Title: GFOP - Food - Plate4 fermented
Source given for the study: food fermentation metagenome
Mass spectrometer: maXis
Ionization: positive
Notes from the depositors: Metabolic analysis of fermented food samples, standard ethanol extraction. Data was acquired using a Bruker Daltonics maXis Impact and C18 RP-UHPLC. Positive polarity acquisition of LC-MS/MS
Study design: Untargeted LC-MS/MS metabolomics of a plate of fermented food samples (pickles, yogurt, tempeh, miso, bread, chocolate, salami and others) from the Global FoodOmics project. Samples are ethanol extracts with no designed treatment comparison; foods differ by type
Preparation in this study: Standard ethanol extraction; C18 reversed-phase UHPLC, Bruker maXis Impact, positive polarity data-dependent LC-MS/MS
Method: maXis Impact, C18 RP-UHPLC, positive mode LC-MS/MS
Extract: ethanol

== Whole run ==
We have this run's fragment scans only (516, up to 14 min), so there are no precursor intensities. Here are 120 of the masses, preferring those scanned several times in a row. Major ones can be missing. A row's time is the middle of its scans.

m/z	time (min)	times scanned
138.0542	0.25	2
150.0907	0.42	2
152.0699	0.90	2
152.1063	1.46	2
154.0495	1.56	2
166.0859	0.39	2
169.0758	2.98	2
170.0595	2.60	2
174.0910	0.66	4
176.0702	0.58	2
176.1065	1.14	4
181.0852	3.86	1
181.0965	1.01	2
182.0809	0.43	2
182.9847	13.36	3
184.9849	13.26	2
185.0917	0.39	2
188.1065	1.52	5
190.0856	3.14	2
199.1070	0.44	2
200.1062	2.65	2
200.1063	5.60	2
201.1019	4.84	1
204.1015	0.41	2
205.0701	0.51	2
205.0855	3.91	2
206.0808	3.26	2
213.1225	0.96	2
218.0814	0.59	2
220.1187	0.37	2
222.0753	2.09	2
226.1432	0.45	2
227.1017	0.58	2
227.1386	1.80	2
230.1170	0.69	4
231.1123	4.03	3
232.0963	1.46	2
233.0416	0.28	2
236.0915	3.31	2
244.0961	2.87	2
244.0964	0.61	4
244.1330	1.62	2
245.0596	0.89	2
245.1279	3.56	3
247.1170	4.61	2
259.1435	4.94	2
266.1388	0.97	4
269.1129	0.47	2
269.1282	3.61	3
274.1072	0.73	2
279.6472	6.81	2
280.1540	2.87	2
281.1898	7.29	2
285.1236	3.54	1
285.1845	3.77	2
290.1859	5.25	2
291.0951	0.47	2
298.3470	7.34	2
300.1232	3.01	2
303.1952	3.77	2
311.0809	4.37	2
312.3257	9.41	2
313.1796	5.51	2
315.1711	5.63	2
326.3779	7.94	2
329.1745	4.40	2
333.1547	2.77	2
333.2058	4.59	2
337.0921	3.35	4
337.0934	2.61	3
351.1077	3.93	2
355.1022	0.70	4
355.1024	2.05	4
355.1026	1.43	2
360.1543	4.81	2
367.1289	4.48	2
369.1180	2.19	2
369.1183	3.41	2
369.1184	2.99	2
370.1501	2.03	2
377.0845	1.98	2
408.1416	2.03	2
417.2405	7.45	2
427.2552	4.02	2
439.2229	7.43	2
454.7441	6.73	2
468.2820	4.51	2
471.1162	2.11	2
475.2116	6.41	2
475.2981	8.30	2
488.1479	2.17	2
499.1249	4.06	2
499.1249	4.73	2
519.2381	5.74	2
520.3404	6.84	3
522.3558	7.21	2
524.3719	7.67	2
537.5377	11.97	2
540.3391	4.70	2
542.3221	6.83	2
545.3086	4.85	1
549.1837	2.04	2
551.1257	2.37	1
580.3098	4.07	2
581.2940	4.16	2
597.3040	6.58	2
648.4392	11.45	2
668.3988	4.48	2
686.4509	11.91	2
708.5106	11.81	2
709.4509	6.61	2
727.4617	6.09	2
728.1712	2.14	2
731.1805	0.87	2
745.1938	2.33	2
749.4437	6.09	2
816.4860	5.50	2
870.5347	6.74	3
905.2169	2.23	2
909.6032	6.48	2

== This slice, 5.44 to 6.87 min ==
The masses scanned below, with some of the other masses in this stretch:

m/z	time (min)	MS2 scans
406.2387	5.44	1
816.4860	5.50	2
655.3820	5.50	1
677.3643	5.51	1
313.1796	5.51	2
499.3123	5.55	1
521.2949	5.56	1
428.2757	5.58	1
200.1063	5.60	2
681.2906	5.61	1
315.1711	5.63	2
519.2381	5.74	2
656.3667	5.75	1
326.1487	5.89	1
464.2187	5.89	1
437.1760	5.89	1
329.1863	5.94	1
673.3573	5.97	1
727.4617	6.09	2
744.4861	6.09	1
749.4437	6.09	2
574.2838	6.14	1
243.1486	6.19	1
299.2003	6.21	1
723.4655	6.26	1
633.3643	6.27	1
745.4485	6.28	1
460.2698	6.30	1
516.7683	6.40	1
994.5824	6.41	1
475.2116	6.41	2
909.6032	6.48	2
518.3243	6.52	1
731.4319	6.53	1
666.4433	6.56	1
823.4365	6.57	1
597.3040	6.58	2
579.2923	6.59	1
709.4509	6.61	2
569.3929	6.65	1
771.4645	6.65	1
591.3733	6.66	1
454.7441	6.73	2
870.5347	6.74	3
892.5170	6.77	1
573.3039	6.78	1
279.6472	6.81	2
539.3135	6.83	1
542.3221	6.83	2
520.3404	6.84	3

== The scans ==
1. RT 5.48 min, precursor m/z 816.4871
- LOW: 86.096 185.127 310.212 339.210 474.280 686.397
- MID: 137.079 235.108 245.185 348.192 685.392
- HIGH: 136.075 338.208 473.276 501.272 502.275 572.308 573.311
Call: C41H66N7O10+; most likely C41H65N7O10 as [M+H]+. No structure assigned. Confidence 0.75.

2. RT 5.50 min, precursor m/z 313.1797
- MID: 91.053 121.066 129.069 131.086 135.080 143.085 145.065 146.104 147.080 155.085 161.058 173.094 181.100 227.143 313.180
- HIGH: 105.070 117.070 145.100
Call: Composition C20H25O3+; not identified further. Confidence 1.00.

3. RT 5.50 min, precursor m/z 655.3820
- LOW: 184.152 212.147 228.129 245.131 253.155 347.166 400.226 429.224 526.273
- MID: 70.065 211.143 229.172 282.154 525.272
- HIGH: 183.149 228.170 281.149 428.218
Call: C34H51N6O7+; most likely C34H50N6O7 as [M+H]+. No structure assigned. Confidence 0.86.

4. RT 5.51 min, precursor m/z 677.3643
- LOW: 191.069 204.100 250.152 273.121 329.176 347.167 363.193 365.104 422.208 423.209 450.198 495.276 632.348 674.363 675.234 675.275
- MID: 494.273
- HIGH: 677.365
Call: Comes out with scan 3, and together they fit one molecule, C34H50N6O7, as [M+H]+ there and [M+Na]+ here. That would make the ion C34H50N6NaO7+.

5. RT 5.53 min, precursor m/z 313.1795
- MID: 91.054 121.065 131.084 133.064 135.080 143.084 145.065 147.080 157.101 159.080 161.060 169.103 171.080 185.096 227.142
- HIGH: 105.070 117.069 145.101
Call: Composition C20H25O3+; not identified further. Confidence 1.00.

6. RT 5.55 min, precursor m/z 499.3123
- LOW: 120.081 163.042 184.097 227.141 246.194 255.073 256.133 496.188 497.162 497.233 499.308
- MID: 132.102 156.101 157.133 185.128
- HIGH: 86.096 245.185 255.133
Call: C24H43N4O7+; most likely C24H42N4O7 as [M+H]+. No structure assigned. Confidence 0.88. Class: Carboxylic acids and derivatives. Another ion of the same compound would help confirm this.

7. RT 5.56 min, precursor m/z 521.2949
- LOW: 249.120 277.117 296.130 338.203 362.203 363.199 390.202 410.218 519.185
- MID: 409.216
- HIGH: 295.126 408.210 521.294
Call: Comes out with scan 6, and together they fit one molecule, C24H42N4O7, as [M+H]+ there and [M+Na]+ here. That would make the ion C24H42N4NaO7+.

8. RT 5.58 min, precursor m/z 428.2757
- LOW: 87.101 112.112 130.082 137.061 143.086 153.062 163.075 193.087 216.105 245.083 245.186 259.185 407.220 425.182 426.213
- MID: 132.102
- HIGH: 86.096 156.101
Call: By mass alone: 143.086 C11H11+, 132.102 C6H14NO2+, 86.096 C5H12N+.

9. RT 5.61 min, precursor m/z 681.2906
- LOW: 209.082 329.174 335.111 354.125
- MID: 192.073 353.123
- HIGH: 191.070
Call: Ion formula probably C37H45O12+. Confidence 0.76.

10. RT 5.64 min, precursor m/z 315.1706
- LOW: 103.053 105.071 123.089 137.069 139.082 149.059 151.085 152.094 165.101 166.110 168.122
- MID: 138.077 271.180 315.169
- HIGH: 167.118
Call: Precursor loses CO2 to 271.180. Ion formula probably C18H23N2O3+. Confidence 0.59.

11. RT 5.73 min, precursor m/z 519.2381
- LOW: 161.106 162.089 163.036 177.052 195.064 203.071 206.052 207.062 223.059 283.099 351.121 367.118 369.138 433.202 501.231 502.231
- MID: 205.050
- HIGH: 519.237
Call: No confident match or formula.

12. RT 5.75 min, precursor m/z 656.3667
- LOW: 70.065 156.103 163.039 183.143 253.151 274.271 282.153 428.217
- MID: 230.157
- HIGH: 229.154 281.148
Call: Ion formula probably C34H50N5O8+. Confidence 0.61.

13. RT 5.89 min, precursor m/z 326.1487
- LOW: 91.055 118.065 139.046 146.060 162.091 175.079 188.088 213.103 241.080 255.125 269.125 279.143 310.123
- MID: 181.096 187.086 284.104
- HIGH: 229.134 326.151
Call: By mass alone: 118.065 C8H8N+. Ranked ion formulas (unconfirmed): C18H20N3O3+, score 0.83. If right, neutral C18H19N3O3, [M+H]+.

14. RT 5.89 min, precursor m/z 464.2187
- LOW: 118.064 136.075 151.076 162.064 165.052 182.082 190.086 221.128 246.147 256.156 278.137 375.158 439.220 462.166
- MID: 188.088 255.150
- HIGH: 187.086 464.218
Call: C26H30N3O5+; most likely C26H29N3O5 as [M+H]+. No structure assigned. Confidence 0.71.

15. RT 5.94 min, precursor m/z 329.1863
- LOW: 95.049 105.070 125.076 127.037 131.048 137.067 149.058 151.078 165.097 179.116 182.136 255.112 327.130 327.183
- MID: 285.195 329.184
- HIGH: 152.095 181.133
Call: Precursor loses CO2 to 285.195. Ion formula probably C19H25N2O3+. Confidence 0.60.

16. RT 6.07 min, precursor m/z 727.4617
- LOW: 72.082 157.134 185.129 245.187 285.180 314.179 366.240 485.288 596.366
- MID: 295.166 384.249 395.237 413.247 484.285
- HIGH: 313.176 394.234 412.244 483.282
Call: By mass alone: 157.134 C8H17N2O+, 72.082 C4H10N+.

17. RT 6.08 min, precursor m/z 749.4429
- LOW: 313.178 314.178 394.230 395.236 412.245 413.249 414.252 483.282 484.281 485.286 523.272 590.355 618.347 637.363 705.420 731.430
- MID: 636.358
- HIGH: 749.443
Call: Unassigned.

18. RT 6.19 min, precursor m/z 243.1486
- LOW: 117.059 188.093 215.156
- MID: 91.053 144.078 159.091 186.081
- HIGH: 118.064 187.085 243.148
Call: C15H19N2O+; most likely C15H18N2O as [M+H]+. No structure assigned. Confidence 0.98.
Possible structures for C15H18N2O [M+H]+ (probability): 27% 5-benzylidene-3-butyl-2-methylimidazol-4-one, CCCCN1C(=O)C(=Cc2ccccc2)N=C1C; 73% something else

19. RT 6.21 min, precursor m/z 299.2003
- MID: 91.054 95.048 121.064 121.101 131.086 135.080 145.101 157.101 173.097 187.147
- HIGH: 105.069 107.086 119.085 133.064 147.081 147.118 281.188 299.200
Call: Precursor loses H2O to 281.188. Composition C20H27O2+; not identified further. Confidence 1.00.

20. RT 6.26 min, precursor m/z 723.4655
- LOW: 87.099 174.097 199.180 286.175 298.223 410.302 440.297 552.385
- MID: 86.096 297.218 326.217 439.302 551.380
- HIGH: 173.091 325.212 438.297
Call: C36H63N6O9+; most likely C36H62N6O9 as [M+H]+. No structure assigned. Confidence 0.71.

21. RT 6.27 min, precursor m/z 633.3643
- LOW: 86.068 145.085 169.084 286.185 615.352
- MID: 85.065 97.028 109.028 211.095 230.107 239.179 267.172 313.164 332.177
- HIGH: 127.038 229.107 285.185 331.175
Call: Ion formula probably C35H53O10+. Confidence 0.81.

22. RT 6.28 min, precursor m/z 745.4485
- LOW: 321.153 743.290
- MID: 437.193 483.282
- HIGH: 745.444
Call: Appears at about the same time as scan 20, and the two masses fit one molecule, C36H62N6O9, as [M+H]+ there and [M+Na]+ here. The ion is then C36H62N6NaO9+.

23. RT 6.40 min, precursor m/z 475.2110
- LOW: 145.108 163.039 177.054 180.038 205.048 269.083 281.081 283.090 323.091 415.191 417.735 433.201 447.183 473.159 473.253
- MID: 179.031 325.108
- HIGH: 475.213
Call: Precursor loses C2H2O to 433.201, C2H4O2 to 415.191.

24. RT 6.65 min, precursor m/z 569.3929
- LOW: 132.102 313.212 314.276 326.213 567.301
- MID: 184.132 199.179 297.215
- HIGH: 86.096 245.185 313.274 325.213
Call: By mass alone: 86.096 C5H12N+. Ranked ion formulas (unconfirmed): C34H53N2O5+, score 0.42.

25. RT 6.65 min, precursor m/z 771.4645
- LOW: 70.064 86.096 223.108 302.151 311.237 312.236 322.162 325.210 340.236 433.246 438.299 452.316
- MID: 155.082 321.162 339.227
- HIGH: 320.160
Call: Ion formula probably C40H63N6O9+. Confidence 0.60.

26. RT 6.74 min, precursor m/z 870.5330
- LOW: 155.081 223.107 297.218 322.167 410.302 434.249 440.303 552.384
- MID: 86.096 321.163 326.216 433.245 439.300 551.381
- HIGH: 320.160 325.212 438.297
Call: Ion formula probably C45H72N7O10+. Confidence 0.64.

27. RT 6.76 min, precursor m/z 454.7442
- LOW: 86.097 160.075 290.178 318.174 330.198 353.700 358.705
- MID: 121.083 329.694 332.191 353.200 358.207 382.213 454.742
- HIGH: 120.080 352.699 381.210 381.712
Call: By mass alone: 120.080 C8H10N+, 86.097 C5H12N+.

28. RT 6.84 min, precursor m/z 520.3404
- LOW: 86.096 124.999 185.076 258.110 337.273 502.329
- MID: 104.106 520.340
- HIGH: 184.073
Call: LPC 18:2, C26H50NO7P, [M+H]+; lysophosphatidylcholine by its class-specific fragments. The chain is known only by its carbons and double bonds.

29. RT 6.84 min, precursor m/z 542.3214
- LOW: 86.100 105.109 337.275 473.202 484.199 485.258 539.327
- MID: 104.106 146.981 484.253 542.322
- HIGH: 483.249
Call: Comes out with scan 28, and the two masses fit one molecule, C26H50NO7P, as [M+H]+ there and [M+Na]+ here. That would make the ion C26H50NNaO7P+.

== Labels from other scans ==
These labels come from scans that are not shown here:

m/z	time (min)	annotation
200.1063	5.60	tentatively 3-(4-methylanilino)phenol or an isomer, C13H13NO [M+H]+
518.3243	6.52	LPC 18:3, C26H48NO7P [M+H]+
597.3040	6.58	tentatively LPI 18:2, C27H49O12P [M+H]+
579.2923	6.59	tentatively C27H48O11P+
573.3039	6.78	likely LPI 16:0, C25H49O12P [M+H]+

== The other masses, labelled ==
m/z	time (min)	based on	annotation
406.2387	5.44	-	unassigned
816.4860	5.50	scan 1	probably C41H65N7O10 [M+H]+
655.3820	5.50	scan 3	probably C34H50N6O7 [M+H]+
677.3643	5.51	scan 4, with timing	probably [M+Na]+ of the molecule that gives 655.3820 (C34H50N6O7)
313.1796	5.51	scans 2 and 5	C20H25O3+
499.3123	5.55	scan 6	probably C24H42N4O7 [M+H]+
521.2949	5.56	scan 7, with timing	probably [M+Na]+ of the molecule that gives 499.3123 (C24H42N4O7)
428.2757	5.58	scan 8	unassigned
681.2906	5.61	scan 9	tentatively C37H45O12+
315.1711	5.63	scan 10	tentatively C18H23N2O3+
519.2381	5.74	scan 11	unassigned
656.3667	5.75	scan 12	tentatively C34H50N5O8+
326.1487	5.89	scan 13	unassigned
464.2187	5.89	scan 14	probably C26H29N3O5 [M+H]+
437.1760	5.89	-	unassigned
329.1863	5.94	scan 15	tentatively C19H25N2O3+
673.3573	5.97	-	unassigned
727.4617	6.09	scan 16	unassigned
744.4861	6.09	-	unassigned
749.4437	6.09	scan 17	unassigned
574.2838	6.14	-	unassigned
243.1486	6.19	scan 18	probably C15H18N2O [M+H]+
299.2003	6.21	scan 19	C20H27O2+
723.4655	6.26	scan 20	probably C36H62N6O9 [M+H]+
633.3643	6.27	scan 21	tentatively C35H53O10+
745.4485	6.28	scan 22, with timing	probably [M+Na]+ of the molecule that gives 723.4655 (C36H62N6O9)
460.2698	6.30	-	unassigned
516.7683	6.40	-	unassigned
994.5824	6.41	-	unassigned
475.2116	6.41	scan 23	unassigned
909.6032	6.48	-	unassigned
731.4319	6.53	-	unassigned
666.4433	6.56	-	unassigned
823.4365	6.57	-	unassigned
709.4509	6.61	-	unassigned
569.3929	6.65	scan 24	unassigned
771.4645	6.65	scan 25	tentatively C40H63N6O9+
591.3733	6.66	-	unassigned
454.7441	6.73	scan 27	unassigned
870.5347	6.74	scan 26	tentatively C45H72N7O10+
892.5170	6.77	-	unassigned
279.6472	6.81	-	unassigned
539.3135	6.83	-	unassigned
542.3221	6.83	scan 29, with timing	probably [M+Na]+ of the molecule that gives 520.3404 (LPC 18:2)
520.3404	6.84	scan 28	LPC 18:2, C26H50NO7P [M+H]+

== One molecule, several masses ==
- At 5.50 min, 2 masses probably come from one molecule, C34H50N6O7: 655.3820 [M+H]+ and 677.3643 [M+Na]+.
- At 5.55 min, 2 masses probably come from one molecule, C24H42N4O7: 499.3123 [M+H]+ and 521.2949 [M+Na]+.
- At 6.26 min, 2 masses probably come from one molecule, C36H62N6O9: 723.4655 [M+H]+ and 745.4485 [M+Na]+.
- At 6.84 min, 2 masses probably come from one molecule, LPC 18:2 (C26H50NO7P): 520.3404 [M+H]+ and 542.3221 [M+Na]+.